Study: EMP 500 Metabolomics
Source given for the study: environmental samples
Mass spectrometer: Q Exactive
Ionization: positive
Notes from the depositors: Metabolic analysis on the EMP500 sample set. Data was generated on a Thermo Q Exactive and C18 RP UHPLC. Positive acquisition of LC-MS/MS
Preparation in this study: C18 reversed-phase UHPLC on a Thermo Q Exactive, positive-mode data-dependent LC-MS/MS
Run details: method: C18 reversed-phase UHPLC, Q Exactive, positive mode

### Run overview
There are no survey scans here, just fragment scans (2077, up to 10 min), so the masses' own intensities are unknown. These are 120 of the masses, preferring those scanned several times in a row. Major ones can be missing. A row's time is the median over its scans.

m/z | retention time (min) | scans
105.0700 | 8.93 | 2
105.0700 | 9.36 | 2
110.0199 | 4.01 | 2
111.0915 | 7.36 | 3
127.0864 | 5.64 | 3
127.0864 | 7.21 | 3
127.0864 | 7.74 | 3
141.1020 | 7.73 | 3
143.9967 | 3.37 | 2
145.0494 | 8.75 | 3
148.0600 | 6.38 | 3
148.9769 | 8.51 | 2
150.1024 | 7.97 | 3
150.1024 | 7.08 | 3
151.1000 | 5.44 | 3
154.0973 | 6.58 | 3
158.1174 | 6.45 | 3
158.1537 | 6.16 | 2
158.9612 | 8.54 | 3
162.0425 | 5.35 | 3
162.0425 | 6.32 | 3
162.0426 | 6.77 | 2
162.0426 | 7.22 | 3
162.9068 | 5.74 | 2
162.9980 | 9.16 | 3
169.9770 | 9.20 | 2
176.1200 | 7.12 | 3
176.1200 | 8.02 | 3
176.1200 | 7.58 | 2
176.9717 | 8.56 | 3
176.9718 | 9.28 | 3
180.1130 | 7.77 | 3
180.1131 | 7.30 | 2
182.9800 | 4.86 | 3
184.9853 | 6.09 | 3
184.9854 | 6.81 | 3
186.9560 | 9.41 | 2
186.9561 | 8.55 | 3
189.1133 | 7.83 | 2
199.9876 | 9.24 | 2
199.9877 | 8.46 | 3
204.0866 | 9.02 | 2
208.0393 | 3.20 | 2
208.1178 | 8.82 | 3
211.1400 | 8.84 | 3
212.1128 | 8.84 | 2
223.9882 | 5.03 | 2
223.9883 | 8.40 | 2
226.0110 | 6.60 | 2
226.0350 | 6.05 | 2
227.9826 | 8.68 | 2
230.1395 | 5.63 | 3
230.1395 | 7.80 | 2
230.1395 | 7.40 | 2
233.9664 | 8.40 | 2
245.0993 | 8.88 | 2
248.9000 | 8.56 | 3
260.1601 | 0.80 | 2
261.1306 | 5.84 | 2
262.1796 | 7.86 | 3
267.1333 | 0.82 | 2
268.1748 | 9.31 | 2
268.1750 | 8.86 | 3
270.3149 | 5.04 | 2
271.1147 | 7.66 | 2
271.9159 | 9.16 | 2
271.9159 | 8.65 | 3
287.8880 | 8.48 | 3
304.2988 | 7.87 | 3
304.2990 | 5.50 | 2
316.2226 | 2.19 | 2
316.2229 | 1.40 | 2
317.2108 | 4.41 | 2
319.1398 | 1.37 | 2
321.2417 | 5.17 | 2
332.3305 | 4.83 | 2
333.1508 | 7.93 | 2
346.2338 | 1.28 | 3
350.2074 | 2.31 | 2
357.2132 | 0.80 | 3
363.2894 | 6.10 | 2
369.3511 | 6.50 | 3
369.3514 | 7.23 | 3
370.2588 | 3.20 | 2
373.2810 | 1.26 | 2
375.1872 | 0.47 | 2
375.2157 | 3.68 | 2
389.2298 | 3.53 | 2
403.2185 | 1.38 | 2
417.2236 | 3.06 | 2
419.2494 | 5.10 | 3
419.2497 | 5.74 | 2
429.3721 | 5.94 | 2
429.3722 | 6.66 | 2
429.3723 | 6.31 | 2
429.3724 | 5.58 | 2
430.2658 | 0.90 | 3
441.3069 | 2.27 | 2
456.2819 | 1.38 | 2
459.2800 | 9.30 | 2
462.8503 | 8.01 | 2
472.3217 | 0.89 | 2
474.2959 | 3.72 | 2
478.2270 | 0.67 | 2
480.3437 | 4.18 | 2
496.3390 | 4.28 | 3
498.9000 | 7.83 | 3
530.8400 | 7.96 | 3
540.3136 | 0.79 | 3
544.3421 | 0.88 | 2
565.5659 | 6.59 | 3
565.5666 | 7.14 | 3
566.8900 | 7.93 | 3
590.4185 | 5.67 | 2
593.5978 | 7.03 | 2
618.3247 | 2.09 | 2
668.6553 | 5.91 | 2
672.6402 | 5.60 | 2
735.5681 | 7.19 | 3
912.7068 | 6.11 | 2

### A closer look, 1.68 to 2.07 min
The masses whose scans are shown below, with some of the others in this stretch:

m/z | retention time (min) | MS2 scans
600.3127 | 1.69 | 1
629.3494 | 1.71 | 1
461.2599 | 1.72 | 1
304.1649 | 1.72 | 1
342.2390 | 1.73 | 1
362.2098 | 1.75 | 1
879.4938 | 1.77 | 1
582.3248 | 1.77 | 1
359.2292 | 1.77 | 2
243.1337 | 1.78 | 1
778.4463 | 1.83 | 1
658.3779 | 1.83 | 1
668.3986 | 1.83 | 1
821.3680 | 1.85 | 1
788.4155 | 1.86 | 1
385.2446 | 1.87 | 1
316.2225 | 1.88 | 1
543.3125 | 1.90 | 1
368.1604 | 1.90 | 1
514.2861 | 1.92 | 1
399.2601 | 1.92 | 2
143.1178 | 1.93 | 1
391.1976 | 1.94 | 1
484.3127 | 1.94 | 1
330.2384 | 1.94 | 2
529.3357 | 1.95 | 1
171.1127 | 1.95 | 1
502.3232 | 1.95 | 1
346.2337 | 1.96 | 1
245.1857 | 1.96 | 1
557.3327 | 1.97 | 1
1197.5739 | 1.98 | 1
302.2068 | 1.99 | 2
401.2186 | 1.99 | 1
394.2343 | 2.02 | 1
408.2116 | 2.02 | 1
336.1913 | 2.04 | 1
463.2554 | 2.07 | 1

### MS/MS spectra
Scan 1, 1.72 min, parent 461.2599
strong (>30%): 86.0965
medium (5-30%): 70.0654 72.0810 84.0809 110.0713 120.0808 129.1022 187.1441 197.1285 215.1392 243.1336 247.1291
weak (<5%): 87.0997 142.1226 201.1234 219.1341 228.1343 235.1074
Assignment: The ion is C20H37N4O8+. This scan alone may not settle the call.
Peaks:
  247.1291 = C10H19N2O5+
  243.1336 = C11H19N2O4+
  235.1074 = C12H15N2O3+
  215.1392 = C10H19N2O3+
  201.1234 = C9H17N2O3+
  197.1285 = C10H17N2O2+
  187.1441 = C9H19N2O2+
  129.1022 = C6H13N2O+
  120.0808 = C8H10N+
  110.0713 = C5H8N3+
  86.0965 = C5H12N+
  84.0809 = C5H10N+
  72.0810 = C4H10N+
  70.0654 = C4H8N+

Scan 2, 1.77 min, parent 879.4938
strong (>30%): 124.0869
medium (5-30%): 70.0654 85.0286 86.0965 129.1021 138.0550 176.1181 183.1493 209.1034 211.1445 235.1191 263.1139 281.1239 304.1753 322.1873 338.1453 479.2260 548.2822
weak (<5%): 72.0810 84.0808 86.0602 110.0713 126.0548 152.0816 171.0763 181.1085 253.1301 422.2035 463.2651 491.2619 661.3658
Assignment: Small ions: 138.0550 C7H8NO2+, 129.1021 C6H13N2O+, 124.0869 C6H10N3+, 86.0965 C5H12N+, 85.0286 C4H5O2+, 70.0654 C4H8N+.

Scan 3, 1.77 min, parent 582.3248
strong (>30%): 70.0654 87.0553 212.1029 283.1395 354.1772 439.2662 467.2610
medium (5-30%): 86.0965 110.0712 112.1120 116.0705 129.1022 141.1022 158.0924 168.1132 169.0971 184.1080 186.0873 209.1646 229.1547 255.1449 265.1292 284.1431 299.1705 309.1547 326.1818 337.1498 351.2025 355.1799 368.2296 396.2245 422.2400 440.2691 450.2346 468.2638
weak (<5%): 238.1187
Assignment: Ion C26H44N7O8+, likely [M+H]+ of C26H43N7O8; structure open. Likely class: Polypeptides.
Possible structures for C26H43N7O8 [M+H]+ (probability):
  CCC(C)C(NC(=O)C(C)NC(=O)C(CC(N)=O)NC(=O)C1CCCN1C(=O)C(C)N)C(=O)N1CCCC1C(=O)O (in silico), p=0.13
  none of these, p=0.87
Peaks:
  467.2610 = C21H35N6O6+
  450.2346 = C21H32N5O6+
  439.2662 = C20H35N6O5+
  422.2400 = C20H32N5O5+
  396.2245 = C18H30N5O5+
  368.2296 = C17H30N5O4+
  354.1772 = C15H24N5O5+
  337.1498 = C15H21N4O5+
  238.1187 = C11H16N3O3+
  229.1547 = C11H21N2O3+
  212.1029 = C9H14N3O3+
  209.1646 = C12H21N2O+
  186.0873 = C7H12N3O3+
  184.1080 = C8H14N3O2+
  169.0971 = C8H13N2O2+
  168.1132 = C8H14N3O+
  158.0924 = C6H12N3O2+
  141.1022 = C7H13N2O+
  129.1022 = C6H13N2O+
  116.0705 = C5H10NO2+
  112.1120 = C7H14N+
  110.0712 = C5H8N3+
  87.0553 = C3H7N2O+
  86.0965 = C5H12N+
  70.0654 = C4H8N+

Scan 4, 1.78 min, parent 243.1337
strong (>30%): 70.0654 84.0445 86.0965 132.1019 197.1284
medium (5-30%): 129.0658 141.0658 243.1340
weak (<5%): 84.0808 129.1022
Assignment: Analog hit: Pyroglutamylvaline | CC(C)C(NC(=O)C1CCC(=O)N1)C(=O)O | [M+H]+ | delta +14.0157 | +CH2. That gives C11H18N2O4 ([M+H]+). Probably one more CH2 (methylated form or homolog); the site is not known. The formula is firmer than the structure.
Peaks:
  243.1340 = precursor
  197.1284 = C10H17N2O2+
  132.1019 = C6H14NO2+
  129.0658 = C5H9N2O2+
  86.0965 = C5H12N+
  84.0808 = C5H10N+
  84.0445 = C4H6NO+
  70.0654 = C4H8N+

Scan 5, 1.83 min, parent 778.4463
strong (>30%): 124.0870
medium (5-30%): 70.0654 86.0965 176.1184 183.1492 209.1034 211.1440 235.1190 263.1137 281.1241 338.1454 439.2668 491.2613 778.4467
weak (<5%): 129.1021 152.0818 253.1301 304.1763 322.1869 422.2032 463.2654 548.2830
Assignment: Ion formula probably C37H56N13O6+.
Peaks:
  778.4467 = precursor
  548.2830 = C26H34N11O3+
  338.1454 = C14H20N5O5+
  322.1869 = C15H24N5O3+
  281.1241 = C12H17N4O4+
  263.1137 = C12H15N4O3+
  235.1190 = C11H15N4O2+
  211.1440 = C11H19N2O2+
  209.1034 = C9H13N4O2+
  183.1492 = C10H19N2O+
  176.1184 = C10H14N3+
  124.0870 = C6H10N3+
  86.0965 = C5H12N+
  70.0654 = C4H8N+

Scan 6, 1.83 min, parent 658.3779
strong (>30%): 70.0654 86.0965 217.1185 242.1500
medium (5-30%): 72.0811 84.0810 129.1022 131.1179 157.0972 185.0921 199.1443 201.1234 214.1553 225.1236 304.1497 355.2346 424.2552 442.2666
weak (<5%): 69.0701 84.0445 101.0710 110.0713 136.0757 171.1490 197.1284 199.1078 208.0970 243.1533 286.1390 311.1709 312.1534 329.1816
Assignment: Small ions: 157.0972 C7H13N2O2+, 131.1179 C6H15N2O+, 129.1022 C6H13N2O+, 86.0965 C5H12N+, 84.0810 C5H10N+, 72.0811 C4H10N+, 70.0654 C4H8N+.

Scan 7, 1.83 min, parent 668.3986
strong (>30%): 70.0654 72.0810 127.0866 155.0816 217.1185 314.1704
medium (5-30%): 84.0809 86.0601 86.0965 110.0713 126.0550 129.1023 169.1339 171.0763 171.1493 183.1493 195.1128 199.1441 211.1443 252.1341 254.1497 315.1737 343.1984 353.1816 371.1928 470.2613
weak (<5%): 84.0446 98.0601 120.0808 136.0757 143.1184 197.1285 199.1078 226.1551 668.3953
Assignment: Small ions: 171.1493 C9H19N2O+, 171.0763 C7H11N2O3+, 169.1339 C9H17N2O+, 155.0816 C7H11N2O2+, 129.1023 C6H13N2O+, 127.0866 C6H11N2O+, 126.0550 C6H8NO2+, 110.0713 C5H8N3+, 86.0965 C5H12N+, 86.0601 C4H8NO+, 84.0809 C5H10N+, 72.0810 C4H10N+, 70.0654 C4H8N+.

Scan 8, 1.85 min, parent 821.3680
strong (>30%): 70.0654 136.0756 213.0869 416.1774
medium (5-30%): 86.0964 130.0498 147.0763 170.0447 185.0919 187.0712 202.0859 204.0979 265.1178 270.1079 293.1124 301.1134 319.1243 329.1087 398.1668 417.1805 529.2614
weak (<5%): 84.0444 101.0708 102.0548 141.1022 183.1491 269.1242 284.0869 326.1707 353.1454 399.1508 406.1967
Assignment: Ion C36H53N8O14+, likely [M+H]+ of C36H52N8O14; structure open. Likely class: Polypeptides.
Peaks:
  293.1124 = C14H17N2O5+
  270.1079 = C11H16N3O5+
  265.1178 = C13H17N2O4+
  213.0869 = C9H13N2O4+
  204.0979 = C7H14N3O4+
  202.0859 = C12H12NO2+
  187.0712 = C7H11N2O4+
  185.0919 = C8H13N2O3+
  170.0447 = C7H8NO4+
  147.0763 = C5H11N2O3+
  136.0756 = C8H10NO+
  130.0498 = C5H8NO3+
  102.0548 = C4H8NO2+
  86.0964 = C5H12N+
  70.0654 = C4H8N+

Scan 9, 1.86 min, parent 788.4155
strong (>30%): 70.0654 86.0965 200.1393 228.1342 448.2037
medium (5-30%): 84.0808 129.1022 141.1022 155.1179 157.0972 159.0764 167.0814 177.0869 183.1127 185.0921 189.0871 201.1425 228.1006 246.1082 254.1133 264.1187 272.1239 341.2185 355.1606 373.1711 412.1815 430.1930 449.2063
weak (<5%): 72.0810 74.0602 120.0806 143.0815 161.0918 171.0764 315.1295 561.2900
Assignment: Small ions: 167.0814 C8H11N2O2+, 159.0764 C6H11N2O3+, 157.0972 C7H13N2O2+, 155.1179 C8H15N2O+, 141.1022 C7H13N2O+, 129.1022 C6H13N2O+, 86.0965 C5H12N+, 84.0808 C5H10N+, 70.0654 C4H8N+.

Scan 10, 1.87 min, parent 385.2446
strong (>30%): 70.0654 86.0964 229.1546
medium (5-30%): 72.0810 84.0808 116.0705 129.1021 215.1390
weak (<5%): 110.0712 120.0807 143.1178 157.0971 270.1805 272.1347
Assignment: Ion C18H33N4O5+, likely [M+H]+ of C18H32N4O5; structure open. Likely class: Polypeptides.
Possible structures for C18H32N4O5 [M+H]+ (probability):
  CC(C)CC(NC(=O)C1CCCN1C(=O)CNC(=O)C(N)C(C)C)C(=O)O (in silico), p=0.04
  CCC(C)C(NC(=O)C1CCCN1C(=O)CNC(=O)C(N)C(C)C)C(=O)O (in silico), p=0.04
  CCC(C)C(NC(=O)C1CCCN1C(=O)C(NC(=O)CN)C(C)C)C(=O)O (in silico), p=0.03
  none of these, p=0.89
Peaks:
  229.1546 = C11H21N2O3+
  215.1390 = C10H19N2O3+
  157.0971 = C7H13N2O2+
  143.1178 = C7H15N2O+
  129.1021 = C6H13N2O+
  120.0807 = C8H10N+
  116.0705 = C5H10NO2+
  110.0712 = C5H8N3+
  86.0964 = C5H12N+
  84.0808 = C5H10N+
  72.0810 = C4H10N+
  70.0654 = C4H8N+

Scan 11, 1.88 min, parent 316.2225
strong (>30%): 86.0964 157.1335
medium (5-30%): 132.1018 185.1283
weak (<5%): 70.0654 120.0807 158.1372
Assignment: Ion C15H30N3O4+, likely [M+H]+ of C15H29N3O4; structure open.
Possible structures for C15H29N3O4 [M+H]+ (probability):
  Ala-Ile-Ile, CCC(C)C(NC(=O)C(NC(=O)C(C)N)C(C)CC)C(=O)O, p=0.08
  Ala-Ile-Leu, CCC(C)C(NC(=O)C(C)N)C(=O)NC(CC(C)C)C(=O)O, p=0.06
  Ala-Leu-Ile, CCC(C)C(NC(=O)C(CC(C)C)NC(=O)C(C)N)C(=O)O, p=0.05
  Ala-Leu-Leu, CC(C)CC(NC(=O)C(CC(C)C)NC(=O)C(C)N)C(=O)O, p=0.03
  none of these, p=0.78
Peaks:
  185.1283 = C9H17N2O2+
  157.1335 = C8H17N2O+
  132.1018 = C6H14NO2+
  120.0807 = C8H10N+
  86.0964 = C5H12N+
  70.0654 = C4H8N+

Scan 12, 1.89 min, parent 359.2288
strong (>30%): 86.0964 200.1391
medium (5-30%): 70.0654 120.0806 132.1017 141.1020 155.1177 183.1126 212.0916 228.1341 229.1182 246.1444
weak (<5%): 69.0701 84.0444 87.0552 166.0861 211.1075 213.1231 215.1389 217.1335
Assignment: Tentatively Leu-Asn-Ile, CCC(C)C(NC(=O)C(CC(N)=O)NC(=O)C(N)CC(C)C)C(=O)O or a related isomer (C16H30N4O5, [M+H]+).
Possible structures for C16H30N4O5 [M+H]+ (probability):
  Leu-Asn-Ile, CCC(C)C(NC(=O)C(CC(N)=O)NC(=O)C(N)CC(C)C)C(=O)O, p=0.17
  Ile-Asn-Ile, CCC(C)C(N)C(=O)NC(CC(N)=O)C(=O)NC(C(=O)O)C(C)CC, p=0.12
  Ile-Asn-Leu, CCC(C)C(N)C(=O)NC(CC(N)=O)C(=O)NC(CC(C)C)C(=O)O, p=0.07
  Leu-Asn-Leu, CC(C)CC(N)C(=O)NC(CC(N)=O)C(=O)NC(CC(C)C)C(=O)O, p=0.06
  none of these, p=0.58
Peaks:
  246.1444 = C10H20N3O4+
  229.1182 = C10H17N2O4+
  228.1341 = C10H18N3O3+
  213.1231 = C10H17N2O3+
  212.0916 = C10H14NO4+
  200.1391 = C9H18N3O2+
  183.1126 = C9H15N2O2+
  166.0861 = C9H12NO2+
  155.1177 = C8H15N2O+
  141.1020 = C7H13N2O+
  132.1017 = C6H14NO2+
  120.0806 = C8H10N+
  87.0552 = C3H7N2O+
  86.0964 = C5H12N+
  70.0654 = C4H8N+

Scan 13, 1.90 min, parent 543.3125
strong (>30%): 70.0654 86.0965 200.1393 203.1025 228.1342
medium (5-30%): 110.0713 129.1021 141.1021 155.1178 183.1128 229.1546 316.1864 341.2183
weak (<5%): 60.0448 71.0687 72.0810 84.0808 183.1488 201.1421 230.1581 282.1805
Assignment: Ion C24H43N6O8+, likely [M+H]+ of C24H42N6O8; structure open. Likely class: Polypeptides.
Peaks:
  316.1864 = C14H26N3O5+
  282.1805 = C14H24N3O3+
  229.1546 = C11H21N2O3+
  228.1342 = C10H18N3O3+
  203.1025 = C8H15N2O4+
  200.1393 = C9H18N3O2+
  183.1128 = C9H15N2O2+
  155.1178 = C8H15N2O+
  141.1021 = C7H13N2O+
  129.1021 = C6H13N2O+
  110.0713 = C5H8N3+
  86.0965 = C5H12N+
  84.0808 = C5H10N+
  72.0810 = C4H10N+
  70.0654 = C4H8N+

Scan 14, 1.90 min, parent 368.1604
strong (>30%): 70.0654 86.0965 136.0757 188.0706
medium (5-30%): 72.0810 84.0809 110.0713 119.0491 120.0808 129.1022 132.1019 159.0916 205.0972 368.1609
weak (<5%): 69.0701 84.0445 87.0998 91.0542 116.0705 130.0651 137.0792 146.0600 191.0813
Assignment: Tentatively YW dipeptide, NC(Cc1ccc(O)cc1)C(=O)NC(Cc1c[nH]c2ccccc12)C(=O)O or a related isomer (C20H21N3O4, [M+H]+). Likely class: Carboxylic acids and derivatives.
Peaks:
  368.1609 = precursor
  205.0972 = C11H13N2O2+
  188.0706 = C11H10NO2+
  159.0916 = C10H11N2+
  146.0600 = C9H8NO+
  136.0757 = C8H10NO+
  132.1019 = C6H14NO2+
  129.1022 = C6H13N2O+
  120.0808 = C8H10N+
  119.0491 = C8H7O+
  110.0713 = C5H8N3+
  86.0965 = C5H12N+
  84.0809 = C5H10N+
  72.0810 = C4H10N+
  70.0654 = C4H8N+

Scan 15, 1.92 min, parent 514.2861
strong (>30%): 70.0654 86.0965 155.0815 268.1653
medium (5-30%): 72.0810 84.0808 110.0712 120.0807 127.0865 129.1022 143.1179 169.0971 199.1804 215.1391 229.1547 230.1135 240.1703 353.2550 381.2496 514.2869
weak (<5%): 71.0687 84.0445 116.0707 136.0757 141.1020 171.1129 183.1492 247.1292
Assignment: Ion C23H40N5O8+, likely [M+H]+ of C23H39N5O8; structure open. Likely class: Polypeptides.
Possible structures for C23H39N5O8 [M+H]+ (probability):
  CCC(C)C(NC(=O)C(CC(C)C)NC(=O)C1CCCN1C(=O)CN)C(=O)NC(CC(=O)O)C(=O)O (in silico), p=0.06
  CCC(C)C(NC(=O)C(CC(C)C)NC(=O)CNC(=O)C1CCCN1)C(=O)NC(CC(=O)O)C(=O)O (in silico), p=0.05
  CC(C)CC(NC(=O)CNC(=O)C1CCCN1)C(=O)NC(CC(C)C)C(=O)NC(CC(=O)O)C(=O)O, p=0.05
  CCC(C)C(NC(=O)CNC(=O)C1CCCN1)C(=O)NC(C(=O)NC(CC(=O)O)C(=O)O)C(C)CC (in silico), p=0.04
  none of these, p=0.80
Peaks:
  514.2869 = precursor
  353.2550 = C18H33N4O3+
  268.1653 = C13H22N3O3+
  240.1703 = C12H22N3O2+
  230.1135 = C9H16N3O4+
  229.1547 = C11H21N2O3+
  215.1391 = C10H19N2O3+
  199.1804 = C11H23N2O+
  183.1492 = C10H19N2O+
  171.1129 = C8H15N2O2+
  169.0971 = C8H13N2O2+
  155.0815 = C7H11N2O2+
  143.1179 = C7H15N2O+
  129.1022 = C6H13N2O+
  127.0865 = C6H11N2O+
  120.0807 = C8H10N+
  116.0707 = C5H10NO2+
  110.0712 = C5H8N3+
  86.0965 = C5H12N+
  84.0808 = C5H10N+
  72.0810 = C4H10N+
  70.0654 = C4H8N+

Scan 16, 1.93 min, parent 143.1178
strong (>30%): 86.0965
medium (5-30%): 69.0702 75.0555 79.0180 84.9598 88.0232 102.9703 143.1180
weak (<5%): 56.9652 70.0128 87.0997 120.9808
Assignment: The ion is C7H15N2O+. May be an in-source fragment.
Peaks:
  143.1180 = precursor
  86.0965 = C5H12N+
  75.0555 = C2H7N2O+
  69.0702 = C5H9+

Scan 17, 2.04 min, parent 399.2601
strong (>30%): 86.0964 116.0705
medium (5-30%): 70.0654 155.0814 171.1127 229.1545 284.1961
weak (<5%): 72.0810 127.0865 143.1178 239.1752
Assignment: Ion C19H35N4O5+, likely [M+H]+ of C19H34N4O5; structure open. Likely class: Polypeptides.
Possible structures for C19H34N4O5 [M+H]+ (probability):
  CCC(C)C(NC(=O)CN)C(=O)NC(C(=O)N1CCCC1C(=O)O)C(C)CC (in silico), p=0.07
  CCC(C)C(NC(=O)CN)C(=O)NC(CC(C)C)C(=O)N1CCCC1C(=O)O (in silico), p=0.06
  none of these, p=0.87
Peaks:
  284.1961 = C14H26N3O3+
  229.1545 = C11H21N2O3+
  171.1127 = C8H15N2O2+
  155.0814 = C7H11N2O2+
  116.0705 = C5H10NO2+
  86.0964 = C5H12N+
  72.0810 = C4H10N+
  70.0654 = C4H8N+

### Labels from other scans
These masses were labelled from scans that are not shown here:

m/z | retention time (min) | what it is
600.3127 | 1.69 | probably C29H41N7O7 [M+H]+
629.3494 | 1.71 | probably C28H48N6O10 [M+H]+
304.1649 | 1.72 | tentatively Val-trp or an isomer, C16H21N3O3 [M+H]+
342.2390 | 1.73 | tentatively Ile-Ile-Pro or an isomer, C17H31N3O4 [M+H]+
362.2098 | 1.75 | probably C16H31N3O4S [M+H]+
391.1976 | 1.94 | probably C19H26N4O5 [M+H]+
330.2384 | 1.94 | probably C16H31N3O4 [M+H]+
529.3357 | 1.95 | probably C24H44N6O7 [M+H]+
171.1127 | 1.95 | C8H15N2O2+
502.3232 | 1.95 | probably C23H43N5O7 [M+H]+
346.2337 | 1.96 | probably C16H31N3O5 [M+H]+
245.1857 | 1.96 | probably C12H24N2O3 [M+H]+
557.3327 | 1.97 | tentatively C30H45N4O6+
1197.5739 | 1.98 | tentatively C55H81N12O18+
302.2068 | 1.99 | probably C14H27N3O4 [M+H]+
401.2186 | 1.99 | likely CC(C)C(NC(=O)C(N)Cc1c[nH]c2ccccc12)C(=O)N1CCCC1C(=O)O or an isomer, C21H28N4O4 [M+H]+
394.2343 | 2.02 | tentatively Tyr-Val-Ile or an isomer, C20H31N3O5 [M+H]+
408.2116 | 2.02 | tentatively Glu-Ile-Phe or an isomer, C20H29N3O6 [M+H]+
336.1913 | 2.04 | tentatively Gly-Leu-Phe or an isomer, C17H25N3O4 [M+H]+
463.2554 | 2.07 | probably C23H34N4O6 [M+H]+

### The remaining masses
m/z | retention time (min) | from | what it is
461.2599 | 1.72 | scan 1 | probably C20H37N4O8+
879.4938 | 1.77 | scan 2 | no label
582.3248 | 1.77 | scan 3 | probably C26H43N7O8 [M+H]+
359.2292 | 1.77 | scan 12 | tentatively Leu-Asn-Ile or an isomer, C16H30N4O5 [M+H]+
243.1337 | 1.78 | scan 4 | probably C11H18N2O4 [M+H]+
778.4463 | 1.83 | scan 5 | tentatively C37H56N13O6+
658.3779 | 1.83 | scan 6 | no label
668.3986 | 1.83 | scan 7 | no label
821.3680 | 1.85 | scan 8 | probably C36H52N8O14 [M+H]+
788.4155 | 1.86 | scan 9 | no label
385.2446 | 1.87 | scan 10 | probably C18H32N4O5 [M+H]+
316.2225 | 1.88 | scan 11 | probably C15H29N3O4 [M+H]+
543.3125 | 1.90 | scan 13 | probably C24H42N6O8 [M+H]+
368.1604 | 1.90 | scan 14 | tentatively YW dipeptide or an isomer, C20H21N3O4 [M+H]+
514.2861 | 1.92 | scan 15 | probably C23H39N5O8 [M+H]+
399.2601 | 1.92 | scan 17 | probably C19H34N4O5 [M+H]+
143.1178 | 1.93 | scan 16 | probably C7H15N2O+
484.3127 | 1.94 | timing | probably [M+H-H2O]+ of the molecule that gives 502.3232 (C23H43N5O7)

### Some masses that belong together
- At 1.95 min, 2 masses probably come from one molecule, C23H43N5O7: 502.3232 [M+H]+ and 484.3127 [M+H-H2O]+.